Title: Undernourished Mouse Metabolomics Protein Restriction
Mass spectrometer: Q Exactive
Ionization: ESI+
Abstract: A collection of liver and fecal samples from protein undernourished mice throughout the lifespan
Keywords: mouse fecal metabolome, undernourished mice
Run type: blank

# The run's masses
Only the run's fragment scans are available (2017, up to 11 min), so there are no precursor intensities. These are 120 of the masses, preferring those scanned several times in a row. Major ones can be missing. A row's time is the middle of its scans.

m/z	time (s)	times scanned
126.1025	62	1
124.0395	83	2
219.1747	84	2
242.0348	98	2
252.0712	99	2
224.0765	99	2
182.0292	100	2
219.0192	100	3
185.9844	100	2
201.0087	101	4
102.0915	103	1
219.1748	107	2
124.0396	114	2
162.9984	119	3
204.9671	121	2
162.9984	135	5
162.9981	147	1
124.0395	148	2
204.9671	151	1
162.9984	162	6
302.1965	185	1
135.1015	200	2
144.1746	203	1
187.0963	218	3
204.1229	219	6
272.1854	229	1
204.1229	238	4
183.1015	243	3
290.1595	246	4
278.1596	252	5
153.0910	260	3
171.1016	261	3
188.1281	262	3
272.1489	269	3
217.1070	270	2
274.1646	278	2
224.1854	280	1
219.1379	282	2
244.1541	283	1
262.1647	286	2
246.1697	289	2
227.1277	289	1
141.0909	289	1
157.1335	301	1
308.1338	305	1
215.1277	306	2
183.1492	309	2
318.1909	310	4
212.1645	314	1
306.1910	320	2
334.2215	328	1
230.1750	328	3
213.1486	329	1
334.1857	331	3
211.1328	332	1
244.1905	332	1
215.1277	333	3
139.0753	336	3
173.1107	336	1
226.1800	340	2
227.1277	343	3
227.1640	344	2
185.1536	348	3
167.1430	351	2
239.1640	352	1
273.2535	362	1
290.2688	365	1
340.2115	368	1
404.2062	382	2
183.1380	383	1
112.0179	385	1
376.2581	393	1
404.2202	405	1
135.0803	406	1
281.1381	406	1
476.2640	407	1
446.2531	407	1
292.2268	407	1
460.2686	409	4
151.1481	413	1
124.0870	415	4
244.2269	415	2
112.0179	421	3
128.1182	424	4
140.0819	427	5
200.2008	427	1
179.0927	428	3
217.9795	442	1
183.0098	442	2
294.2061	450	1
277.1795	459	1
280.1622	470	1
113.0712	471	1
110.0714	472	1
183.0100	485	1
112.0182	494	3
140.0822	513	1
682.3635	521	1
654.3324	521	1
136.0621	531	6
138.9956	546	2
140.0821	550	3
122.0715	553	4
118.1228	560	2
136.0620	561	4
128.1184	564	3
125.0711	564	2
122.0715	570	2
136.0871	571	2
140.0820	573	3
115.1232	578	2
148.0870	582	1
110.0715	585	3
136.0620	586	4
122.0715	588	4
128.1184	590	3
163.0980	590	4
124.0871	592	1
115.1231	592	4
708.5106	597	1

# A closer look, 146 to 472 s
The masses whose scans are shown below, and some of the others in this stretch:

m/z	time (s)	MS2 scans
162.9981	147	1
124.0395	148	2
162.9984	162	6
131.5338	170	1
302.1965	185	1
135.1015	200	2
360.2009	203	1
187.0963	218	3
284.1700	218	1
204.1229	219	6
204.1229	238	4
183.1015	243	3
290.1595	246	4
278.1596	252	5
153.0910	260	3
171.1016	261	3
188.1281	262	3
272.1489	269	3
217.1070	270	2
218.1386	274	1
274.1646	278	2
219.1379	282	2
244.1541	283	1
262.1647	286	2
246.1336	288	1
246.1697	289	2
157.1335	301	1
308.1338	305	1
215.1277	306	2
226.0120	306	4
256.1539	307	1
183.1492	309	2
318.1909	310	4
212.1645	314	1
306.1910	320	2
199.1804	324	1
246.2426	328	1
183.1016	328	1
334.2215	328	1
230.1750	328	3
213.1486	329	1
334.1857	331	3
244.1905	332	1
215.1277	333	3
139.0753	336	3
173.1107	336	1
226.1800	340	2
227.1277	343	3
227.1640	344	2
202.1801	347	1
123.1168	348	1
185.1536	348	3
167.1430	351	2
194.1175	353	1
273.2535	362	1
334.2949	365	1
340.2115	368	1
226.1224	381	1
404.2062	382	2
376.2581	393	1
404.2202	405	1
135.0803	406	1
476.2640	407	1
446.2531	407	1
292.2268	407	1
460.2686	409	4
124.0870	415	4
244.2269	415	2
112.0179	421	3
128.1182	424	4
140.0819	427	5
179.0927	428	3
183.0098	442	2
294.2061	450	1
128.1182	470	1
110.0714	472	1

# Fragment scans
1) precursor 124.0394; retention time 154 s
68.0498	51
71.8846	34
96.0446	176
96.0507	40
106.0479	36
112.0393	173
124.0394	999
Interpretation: The ion is C6H6NO2+.
Ranked candidates for C6H5NO2 [M+H]+: 5-hydroxypyridine-2-carbaldehyde, O=Cc1ccc(O)cn1 (0.10) | 3-hydroxypyridine-2-carbaldehyde, O=Cc1ncccc1O (0.04) | 4-oxo-1H-pyridine-2-carbaldehyde, O=Cc1cc(=O)cc[nH]1 (0.04) | [1,3]dioxolo[4,5-b]pyridine, c1cnc2c(c1)OCO2 (0.04) | other (0.78)
Peaks: 68.0498: C4H6N+ (C2O2 lost) | 96.0446: C5H6NO+ (CO lost) | 124.0394: C6H6NO2+ precursor

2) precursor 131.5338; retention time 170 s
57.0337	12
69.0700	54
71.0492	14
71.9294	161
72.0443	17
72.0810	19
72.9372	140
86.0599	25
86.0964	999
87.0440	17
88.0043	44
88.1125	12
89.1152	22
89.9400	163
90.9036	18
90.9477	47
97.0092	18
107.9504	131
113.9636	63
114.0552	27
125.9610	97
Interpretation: No confident formula. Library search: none.

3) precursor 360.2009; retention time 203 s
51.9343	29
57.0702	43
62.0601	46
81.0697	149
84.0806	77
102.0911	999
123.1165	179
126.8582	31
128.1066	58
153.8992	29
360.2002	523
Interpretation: Likely formula C17H29NO7 ([M+H]+, ion C17H30NO7+).
Ranked candidates for C17H29NO7 [M+H]+: CC1(C)CC(OC(=O)CC(CC(=O)O)C(=O)O)CC(C)(C)N1CCO (in silico) (0.13) | other (0.87)
Peaks: 57.0702: C4H9+ | 62.0601: C2H8NO+ | 81.0697: C6H9+ | 84.0806: C5H10N+ | 102.0911: C5H12NO+ | 123.1165: C9H15+ | 128.1066: C7H14NO+ | 360.2002: C17H30NO7+ precursor

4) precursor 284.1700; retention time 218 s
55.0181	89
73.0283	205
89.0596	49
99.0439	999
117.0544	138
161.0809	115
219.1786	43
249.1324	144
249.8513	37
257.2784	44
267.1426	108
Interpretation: The ion is C11H26NO7+.
Peaks: 55.0181: C3H3O+ | 73.0283: C3H5O2+ | 89.0596: C4H9O2+ | 99.0439: C5H7O2+ | 117.0544: C5H9O3+ | 249.1324: C11H21O6+ (H2O + NH3 lost) | 267.1426: C11H23O7+ (NH3 lost)

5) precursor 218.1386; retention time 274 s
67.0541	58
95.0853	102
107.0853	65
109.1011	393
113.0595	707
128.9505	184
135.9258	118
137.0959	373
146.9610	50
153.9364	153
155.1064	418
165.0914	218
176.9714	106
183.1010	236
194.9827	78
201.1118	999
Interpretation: The ion is C10H20NO4+.
Peaks: 67.0541: C5H7+ | 95.0853: C7H11+ | 107.0853: C8H11+ | 109.1011: C8H13+ | 113.0595: C6H9O2+ | 137.0959: C9H13O+ | 155.1064: C9H15O2+ (CH5NO2 lost) | 165.0914: C10H13O2+ (2 H2O + NH3 lost) | 183.1010: C10H15O3+ (H2O + NH3 lost) | 201.1118: C10H17O4+ (NH3 lost)

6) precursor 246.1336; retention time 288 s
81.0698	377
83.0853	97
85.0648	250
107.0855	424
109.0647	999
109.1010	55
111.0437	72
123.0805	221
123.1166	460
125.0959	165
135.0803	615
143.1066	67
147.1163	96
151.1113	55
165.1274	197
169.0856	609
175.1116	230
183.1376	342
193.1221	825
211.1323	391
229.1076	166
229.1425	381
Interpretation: Likely formula C11H16O5 ([M+NH4]+, ion C11H20NO5+).
Peaks: 81.0698: C6H9+ | 83.0853: C6H11+ | 85.0648: C5H9O+ | 107.0855: C8H11+ | 109.0647: C7H9O+ | 109.1010: C8H13+ | 111.0437: C6H7O2+ | 123.0805: C8H11O+ | 123.1166: C9H15+ | 125.0959: C8H13O+ | 135.0803: C9H11O+ | 143.1066: C8H15O2+ | 151.1113: C10H15O+ (CH5NO4 lost) | 169.0856: C9H13O3+ (C2H7NO2 lost) | 229.1076: C11H17O5+ (NH3 lost)

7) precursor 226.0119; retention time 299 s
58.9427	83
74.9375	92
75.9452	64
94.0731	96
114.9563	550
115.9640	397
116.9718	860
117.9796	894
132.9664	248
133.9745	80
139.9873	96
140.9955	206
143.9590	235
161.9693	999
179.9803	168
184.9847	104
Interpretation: Reads as inorganic or metal-containing ion.

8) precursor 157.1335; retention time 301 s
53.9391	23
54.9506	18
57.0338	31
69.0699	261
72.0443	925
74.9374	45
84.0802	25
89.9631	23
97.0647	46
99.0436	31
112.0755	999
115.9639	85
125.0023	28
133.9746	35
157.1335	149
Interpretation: Likely formula C8H16N2O ([M+H]+, ion C8H17N2O+).
Ranked candidates for C8H16N2O [M+H]+: N,N-dimethylpiperidine-1-carboxamide, CN(C)C(=O)N1CCCCC1 (0.43) | other (0.57)
Peaks: 69.0699: C5H9+ (C3H8N2O lost) | 72.0443: C3H6NO+ (C5H11N lost) | 97.0647: C6H9O+ (C2H8N2 lost) | 112.0755: C6H10NO+ (C2H7N lost) | 157.1335: C8H17N2O+ precursor

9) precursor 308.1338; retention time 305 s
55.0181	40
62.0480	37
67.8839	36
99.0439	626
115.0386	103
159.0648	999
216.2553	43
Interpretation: Likely formula C12H18O8 ([M+NH4]+, ion C12H22NO8+).
Ranked candidates for C12H18O8 [M+NH4]+: 2,3-diacetyloxypropyl 2-acetyloxypropanoate, CC(=O)OCC(COC(=O)C(C)OC(C)=O)OC(C)=O (0.11) | 2-(3-acetyloxypropanoyloxy)ethyl 3-acetyloxypropanoate, CC(=O)OCCC(=O)OCCOC(=O)CCOC(C)=O (0.08) | CC(=O)OCC(COC(C)=O)OC(=O)C(C)OC(C)=O (in silico) (0.03) | 5-(1,3-diacetyloxypropan-2-yloxy)-5-oxopentanoic acid, CC(=O)OCC(COC(C)=O)OC(=O)CCCC(=O)O (0.03) | other (0.75)
Peaks: 55.0181: C3H3O+ | 99.0439: C5H7O2+ | 115.0386: C5H7O3+ | 159.0648: C7H11O4+

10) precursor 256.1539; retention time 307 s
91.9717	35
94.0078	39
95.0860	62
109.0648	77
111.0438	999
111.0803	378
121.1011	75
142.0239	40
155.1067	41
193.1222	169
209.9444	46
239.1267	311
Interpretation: The ion is C13H22NO4+.
Peaks: 95.0860: C7H11+ | 109.0648: C7H9O+ | 111.0438: C6H7O2+ | 111.0803: C7H11O+ | 121.1011: C9H13+ | 155.1067: C9H15O2+ | 193.1222: C12H17O2+ (CH5NO2 lost) | 239.1267: C13H19O4+ (NH3 lost)

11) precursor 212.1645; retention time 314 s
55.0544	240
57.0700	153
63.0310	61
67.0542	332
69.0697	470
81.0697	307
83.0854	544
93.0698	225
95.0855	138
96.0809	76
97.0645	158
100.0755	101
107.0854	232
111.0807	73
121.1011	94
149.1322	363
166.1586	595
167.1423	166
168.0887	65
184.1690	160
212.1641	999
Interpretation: The ion is C12H22NO2+.
Peaks: 55.0544: C4H7+ | 57.0700: C4H9+ | 67.0542: C5H7+ | 69.0697: C5H9+ | 81.0697: C6H9+ | 83.0854: C6H11+ | 93.0698: C7H9+ | 95.0855: C7H11+ | 96.0809: C6H10N+ | 97.0645: C6H9O+ | 100.0755: C5H10NO+ | 107.0854: C8H11+ | 111.0807: C7H11O+ | 121.1011: C9H13+ (C3H9NO2 lost) | 149.1322: C11H17+ (CH5NO2 lost) | 166.1586: C11H20N+ (CH2O2 lost) | 167.1423: C11H19O+ (CH3NO lost) | 184.1690: C11H22NO+ (CO lost) | 212.1641: C12H22NO2+ precursor

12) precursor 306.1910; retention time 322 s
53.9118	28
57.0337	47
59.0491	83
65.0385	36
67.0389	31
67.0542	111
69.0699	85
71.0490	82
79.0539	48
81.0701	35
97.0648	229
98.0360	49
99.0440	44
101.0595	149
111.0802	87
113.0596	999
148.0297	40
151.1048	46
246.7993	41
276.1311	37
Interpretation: Likely formula C14H24O6 ([M+NH4]+, ion C14H28NO6+).
Peaks: 57.0337: C3H5O+ | 59.0491: C3H7O+ | 67.0542: C5H7+ | 69.0699: C5H9+ | 71.0490: C4H7O+ | 79.0539: C6H7+ | 97.0648: C6H9O+ | 99.0440: C5H7O2+ | 101.0595: C5H9O2+ | 111.0802: C7H11O+ | 113.0596: C6H9O2+

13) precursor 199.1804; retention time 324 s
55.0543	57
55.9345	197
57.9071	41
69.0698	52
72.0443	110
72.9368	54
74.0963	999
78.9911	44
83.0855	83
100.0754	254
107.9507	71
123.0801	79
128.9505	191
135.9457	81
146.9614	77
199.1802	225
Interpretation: Likely formula C11H22N2O ([M+H]+, ion C11H23N2O+). Likely class: Organic carbonic acids and derivatives. This scan alone may not settle the call.
Ranked candidates for C11H22N2O [M+H]+: 3-cyclohexyl-1,1-diethylurea, CCN(CC)C(=O)NC1CCCCC1 (0.29) | other (0.71)
Peaks: 55.0543: C4H7+ | 69.0698: C5H9+ | 72.0443: C3H6NO+ | 74.0963: C4H12N+ | 83.0855: C6H11+ | 100.0754: C5H10NO+ (C6H13N lost) | 199.1802: C11H23N2O+ precursor

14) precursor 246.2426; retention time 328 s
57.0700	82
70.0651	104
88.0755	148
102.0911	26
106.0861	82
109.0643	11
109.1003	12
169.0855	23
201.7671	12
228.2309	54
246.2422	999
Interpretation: The ion is C14H32NO2+.
Peaks: 57.0700: C4H9+ | 109.1003: C8H13+ | 228.2309: C14H30NO+ (H2O lost) | 246.2422: C14H32NO2+ precursor

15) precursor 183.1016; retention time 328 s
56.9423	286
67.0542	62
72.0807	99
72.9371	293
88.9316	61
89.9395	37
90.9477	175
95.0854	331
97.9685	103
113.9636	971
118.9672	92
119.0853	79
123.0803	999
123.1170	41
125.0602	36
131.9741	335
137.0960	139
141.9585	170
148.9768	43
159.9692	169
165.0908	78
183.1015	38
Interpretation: Reads as inorganic or metal-containing ion. This scan alone may not settle the call.

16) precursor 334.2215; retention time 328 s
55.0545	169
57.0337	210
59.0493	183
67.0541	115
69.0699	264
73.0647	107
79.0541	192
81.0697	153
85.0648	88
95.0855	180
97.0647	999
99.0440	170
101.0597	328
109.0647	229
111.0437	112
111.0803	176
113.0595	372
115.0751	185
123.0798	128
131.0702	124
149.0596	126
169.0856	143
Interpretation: Likely formula C16H28O6 ([M+NH4]+, ion C16H32NO6+).
Peaks: 55.0545: C4H7+ | 57.0337: C3H5O+ | 59.0493: C3H7O+ | 67.0541: C5H7+ | 69.0699: C5H9+ | 73.0647: C4H9O+ | 79.0541: C6H7+ | 81.0697: C6H9+ | 85.0648: C5H9O+ | 95.0855: C7H11+ | 97.0647: C6H9O+ | 99.0440: C5H7O2+ | 101.0597: C5H9O2+ | 109.0647: C7H9O+ | 111.0437: C6H7O2+ | 111.0803: C7H11O+ | 113.0595: C6H9O2+ | 115.0751: C6H11O2+ | 123.0798: C8H11O+ | 131.0702: C6H11O3+ | 149.0596: C9H9O2+ | 169.0856: C9H13O3+

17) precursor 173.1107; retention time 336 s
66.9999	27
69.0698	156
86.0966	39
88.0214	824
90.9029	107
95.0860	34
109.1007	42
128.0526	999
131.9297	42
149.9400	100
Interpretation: [M+H]+ of C8H16N2S, probably N,N-dimethylpiperidine-1-carbothioamide, CN(C)C(=S)N1CCCCC1. Likely class: Piperidines.
Ranked candidates for C8H16N2S [M+H]+: N,N-dimethylpiperidine-1-carbothioamide, CN(C)C(=S)N1CCCCC1 (0.72) | other (0.28)
Peaks: 69.0698: C5H9+ | 88.0214: C3H6NS+ (C5H11N lost) | 109.1007: C8H13+ (H4N2S lost) | 128.0526: C6H10NS+ (C2H7N lost)

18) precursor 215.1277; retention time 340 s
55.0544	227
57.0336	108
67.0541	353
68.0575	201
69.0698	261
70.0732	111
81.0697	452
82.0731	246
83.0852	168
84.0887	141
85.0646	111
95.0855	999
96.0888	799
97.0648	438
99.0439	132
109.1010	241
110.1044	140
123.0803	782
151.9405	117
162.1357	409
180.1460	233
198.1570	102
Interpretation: The ion is C11H19O4+.
Peaks: 55.0544: C4H7+ | 57.0336: C3H5O+ | 67.0541: C5H7+ | 69.0698: C5H9+ | 81.0697: C6H9+ | 83.0852: C6H11+ | 85.0646: C5H9O+ | 95.0855: C7H11+ | 97.0648: C6H9O+ | 99.0439: C5H7O2+ | 109.1010: C8H13+ | 123.0803: C8H11O+ (C3H8O3 lost)

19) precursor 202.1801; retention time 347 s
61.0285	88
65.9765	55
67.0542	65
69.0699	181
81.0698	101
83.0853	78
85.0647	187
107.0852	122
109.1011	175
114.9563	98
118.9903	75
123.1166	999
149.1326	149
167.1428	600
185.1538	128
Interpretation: The ion is C11H24NO2+.
Peaks: 61.0285: C2H5O2+ | 67.0542: C5H7+ | 69.0699: C5H9+ | 81.0698: C6H9+ | 83.0853: C6H11+ | 85.0647: C5H9O+ | 107.0852: C8H11+ | 109.1011: C8H13+ | 123.1166: C9H15+ | 149.1326: C11H17+ (2 H2O + NH3 lost) | 167.1428: C11H19O+ (H2O + NH3 lost) | 185.1538: C11H21O2+ (NH3 lost)

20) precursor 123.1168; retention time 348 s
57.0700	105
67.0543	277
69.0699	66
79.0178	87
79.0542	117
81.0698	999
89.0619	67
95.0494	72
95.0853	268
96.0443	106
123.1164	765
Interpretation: The ion is C9H15+.
Peaks: 57.0700: C4H9+ (C5H6 lost) | 67.0543: C5H7+ (C4H8 lost) | 69.0699: C5H9+ (C4H6 lost) | 79.0542: C6H7+ (C3H8 lost) | 81.0698: C6H9+ (C3H6 lost) | 95.0853: C7H11+ (C2H4 lost) | 123.1164: C9H15+ precursor

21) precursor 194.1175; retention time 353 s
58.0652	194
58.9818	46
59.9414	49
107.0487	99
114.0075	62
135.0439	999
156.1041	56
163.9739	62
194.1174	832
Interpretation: Tentatively (4-carboxyphenyl)methyl-trimethylazanium, C[N+](C)(C)Cc1ccc(C(=O)O)cc1 or a related isomer (C11H16NO2, [M]+).
Ranked candidates for C11H16NO2 [M]+: (4-carboxyphenyl)methyl-trimethylazanium, C[N+](C)(C)Cc1ccc(C(=O)O)cc1 (0.34) | (3-carboxyphenyl)methyl-trimethylazanium, C[N+](C)(C)Cc1cccc(C(=O)O)c1 (0.06) | other (0.60)
Peaks: 58.0652: C3H8N+ | 107.0487: C7H7O+ (C4H9NO lost) | 135.0439: C8H7O2+ (C3H9N lost) | 194.1174: C11H16NO2+ precursor

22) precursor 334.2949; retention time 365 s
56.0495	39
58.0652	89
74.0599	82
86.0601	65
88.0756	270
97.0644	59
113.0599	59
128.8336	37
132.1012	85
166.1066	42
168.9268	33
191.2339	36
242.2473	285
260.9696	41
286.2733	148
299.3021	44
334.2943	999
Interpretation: The ion is C18H40NO4+. Likely class: Organonitrogen compounds.
Peaks: 56.0495: C3H6N+ | 58.0652: C3H8N+ | 74.0599: C3H8NO+ | 86.0601: C4H8NO+ | 88.0756: C4H10NO+ | 97.0644: C6H9O+ | 113.0599: C6H9O2+ | 132.1012: C6H14NO2+ | 166.1066: C6H16NO4+ | 242.2473: C15H32NO+ (C3H8O3 lost) | 286.2733: C17H36NO2+ (CH4O2 lost) | 334.2943: C18H40NO4+ precursor

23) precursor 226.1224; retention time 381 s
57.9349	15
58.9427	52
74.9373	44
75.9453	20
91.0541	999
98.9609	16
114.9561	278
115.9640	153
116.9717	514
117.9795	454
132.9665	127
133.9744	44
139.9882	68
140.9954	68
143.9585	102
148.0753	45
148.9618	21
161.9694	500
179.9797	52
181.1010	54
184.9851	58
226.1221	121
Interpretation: The ion is C15H16NO+. Some main peaks are unassigned, so the spectrum may be mixed.

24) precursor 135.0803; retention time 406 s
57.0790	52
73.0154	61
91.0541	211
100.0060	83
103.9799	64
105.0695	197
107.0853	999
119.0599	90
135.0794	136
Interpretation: The ion is C9H11O+. Likely class: Benzene and substituted derivatives. May be an in-source fragment.
Peaks: 91.0541: C7H7+ (C2H4O lost) | 105.0695: C8H9+ (CH2O lost) | 107.0853: C8H11+ (CO lost) | 135.0794: C9H11O+ precursor

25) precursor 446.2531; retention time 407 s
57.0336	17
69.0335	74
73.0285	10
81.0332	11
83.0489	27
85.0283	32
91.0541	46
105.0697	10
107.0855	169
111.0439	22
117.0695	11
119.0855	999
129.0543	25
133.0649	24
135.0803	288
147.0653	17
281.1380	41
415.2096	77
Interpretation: Likely formula C25H32O6 ([M+NH4]+, ion C25H36NO6+).
Ranked candidates for C25H32O6 [M+NH4]+: Cc1ccc(C2OC(C(O)CO)C3OC(c4ccc(C)c(C)c4)OC(C)C3O2)cc1C (0.13) | Cc1ccc(C2OC3COC(c4ccc(C(C)C)cc4)OC3C(C(O)CO)O2)cc1C (0.09) | Cc1ccc(C2OCC3OC(c4ccc(C(C)C)cc4)OC(C(O)CO)C3O2)cc1C (0.05) | other (0.73)
Peaks: 69.0335: C4H5O+ | 91.0541: C7H7+ | 107.0855: C8H11+ | 119.0855: C9H11+ | 135.0803: C9H11O+ | 281.1380: C15H21O5+ | 415.2096: C24H31O6+ (CH5N lost)

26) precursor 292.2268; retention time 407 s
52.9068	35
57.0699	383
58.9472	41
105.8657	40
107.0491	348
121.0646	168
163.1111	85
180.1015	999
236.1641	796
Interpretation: Likely formula C18H29NO2 ([M+H]+, ion C18H30NO2+).
Ranked candidates for C18H29NO2 [M+H]+: 3-(3,5-ditert-butyl-4-hydroxyphenyl)-2-methylpropanamide, CC(Cc1cc(C(C)(C)C)c(O)c(C(C)(C)C)c1)C(N)=O (0.13) | other (0.87)
Peaks: 57.0699: C4H9+ | 107.0491: C7H7O+ | 121.0646: C8H9O+ | 163.1111: C11H15O+ | 180.1015: C10H14NO2+ | 236.1641: C14H22NO2+ (C4H8 lost)

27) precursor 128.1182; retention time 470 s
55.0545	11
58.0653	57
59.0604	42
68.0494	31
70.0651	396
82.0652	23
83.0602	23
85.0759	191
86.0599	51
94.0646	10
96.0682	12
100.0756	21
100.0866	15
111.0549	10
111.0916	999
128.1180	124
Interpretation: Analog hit: 1-Methylhistamine | Cn1cnc(CCN)c1 | [M+H]+ | delta +2.0157 | +H2. 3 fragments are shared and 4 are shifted. Formula C6H13N3, [M+H]+. Treat the relationship as a lead only.
Peaks: 55.0545: C4H7+ (C2H7N3 lost) | 58.0653: C3H8N+ (C3H6N2 lost) | 68.0494: C4H6N+ (C2H8N2 lost) | 70.0651: C4H8N+ (C2H6N2 lost) | 82.0652: C5H8N+ (CH6N2 lost) | 83.0602: C4H7N2+ (C2H7N lost) | 111.0916: C6H11N2+ (NH3 lost) | 128.1180: C6H14N3+ precursor

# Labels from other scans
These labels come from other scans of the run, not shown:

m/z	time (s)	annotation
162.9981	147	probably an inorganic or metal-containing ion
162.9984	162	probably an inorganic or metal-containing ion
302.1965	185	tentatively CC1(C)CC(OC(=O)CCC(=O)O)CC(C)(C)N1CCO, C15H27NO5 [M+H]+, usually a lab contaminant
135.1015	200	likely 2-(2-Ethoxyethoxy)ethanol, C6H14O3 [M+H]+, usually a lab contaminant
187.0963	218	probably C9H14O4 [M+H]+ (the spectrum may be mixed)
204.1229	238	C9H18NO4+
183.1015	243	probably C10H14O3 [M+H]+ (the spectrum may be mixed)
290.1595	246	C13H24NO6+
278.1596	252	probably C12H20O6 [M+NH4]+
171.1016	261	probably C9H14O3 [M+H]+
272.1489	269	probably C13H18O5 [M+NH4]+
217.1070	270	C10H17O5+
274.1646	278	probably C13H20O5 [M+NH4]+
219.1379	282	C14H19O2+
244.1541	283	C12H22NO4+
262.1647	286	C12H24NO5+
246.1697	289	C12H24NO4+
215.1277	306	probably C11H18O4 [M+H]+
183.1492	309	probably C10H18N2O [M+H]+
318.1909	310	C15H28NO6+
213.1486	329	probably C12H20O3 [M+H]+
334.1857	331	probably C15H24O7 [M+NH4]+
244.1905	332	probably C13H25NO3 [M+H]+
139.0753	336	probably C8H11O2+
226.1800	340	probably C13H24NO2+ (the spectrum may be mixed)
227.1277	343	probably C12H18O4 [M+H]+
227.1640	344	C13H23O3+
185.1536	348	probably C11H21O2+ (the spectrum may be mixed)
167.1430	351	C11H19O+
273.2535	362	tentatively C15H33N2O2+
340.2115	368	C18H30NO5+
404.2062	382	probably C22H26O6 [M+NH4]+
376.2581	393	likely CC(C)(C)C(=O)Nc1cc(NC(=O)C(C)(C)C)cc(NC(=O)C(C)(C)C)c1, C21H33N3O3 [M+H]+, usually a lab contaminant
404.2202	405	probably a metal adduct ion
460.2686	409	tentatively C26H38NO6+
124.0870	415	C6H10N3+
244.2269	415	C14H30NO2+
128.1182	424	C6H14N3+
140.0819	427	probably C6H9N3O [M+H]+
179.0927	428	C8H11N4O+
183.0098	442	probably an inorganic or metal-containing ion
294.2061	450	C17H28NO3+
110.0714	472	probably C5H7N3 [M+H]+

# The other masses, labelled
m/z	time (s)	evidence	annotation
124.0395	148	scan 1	C6H6NO2+
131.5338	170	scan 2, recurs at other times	unlabelled (perhaps background, or a peak's tail)
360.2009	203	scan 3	probably C17H29NO7 [M+H]+
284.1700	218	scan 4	C11H26NO7+
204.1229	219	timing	probably [M+NH4]+ of the molecule that gives 187.0963 (C9H14O4)
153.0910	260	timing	probably [M+H-H2O]+ of the molecule that gives 171.1016 (C9H14O3)
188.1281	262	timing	probably [M+NH4]+ of the molecule that gives 171.1016 (C9H14O3)
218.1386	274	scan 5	C10H20NO4+
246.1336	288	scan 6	probably C11H16O5 [M+NH4]+
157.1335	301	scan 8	probably C8H16N2O [M+H]+
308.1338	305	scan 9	probably C12H18O8 [M+NH4]+
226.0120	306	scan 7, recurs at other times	probably an inorganic or metal-containing ion (perhaps background, or a peak's tail)
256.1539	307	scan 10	C13H22NO4+
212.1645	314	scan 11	C12H22NO2+
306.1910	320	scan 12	probably C14H24O6 [M+NH4]+
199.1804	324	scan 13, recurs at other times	probably C11H22N2O [M+H]+ (perhaps background, or a peak's tail)
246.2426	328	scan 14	C14H32NO2+
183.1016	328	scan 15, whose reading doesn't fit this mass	unlabelled
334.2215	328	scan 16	probably C16H28O6 [M+NH4]+
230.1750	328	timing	probably [M+NH4]+ of the molecule that gives 213.1486 (C12H20O3)
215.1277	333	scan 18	C11H19O4+
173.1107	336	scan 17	likely N,N-dimethylpiperidine-1-carbothioamide, C8H16N2S [M+H]+
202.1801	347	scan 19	C11H24NO2+
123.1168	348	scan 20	C9H15+
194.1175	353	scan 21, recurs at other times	tentatively (4-carboxyphenyl)methyl-trimethylazanium or an isomer, C11H16NO2 [M]+, usually a lab contaminant (perhaps background, or a peak's tail)
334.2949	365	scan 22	C18H40NO4+
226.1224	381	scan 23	probably C15H16NO+ (the spectrum may be mixed)
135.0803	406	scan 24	C9H11O+
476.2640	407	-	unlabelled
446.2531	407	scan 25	probably C25H32O6 [M+NH4]+
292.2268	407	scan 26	probably C18H29NO2 [M+H]+
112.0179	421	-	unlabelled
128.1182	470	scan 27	probably C6H13N3 [M+H]+

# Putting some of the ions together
- At 218 s, 2 masses probably come from one molecule, C9H14O4: 187.0963 [M+H]+ and 204.1229 [M+NH4]+.
- At 261 s, 3 masses probably come from one molecule, C9H14O3: 171.1016 [M+H]+, 188.1281 [M+NH4]+ and 153.0910 [M+H-H2O]+.
- At 329 s, 2 masses probably come from one molecule, C12H20O3: 213.1486 [M+H]+ and 230.1750 [M+NH4]+.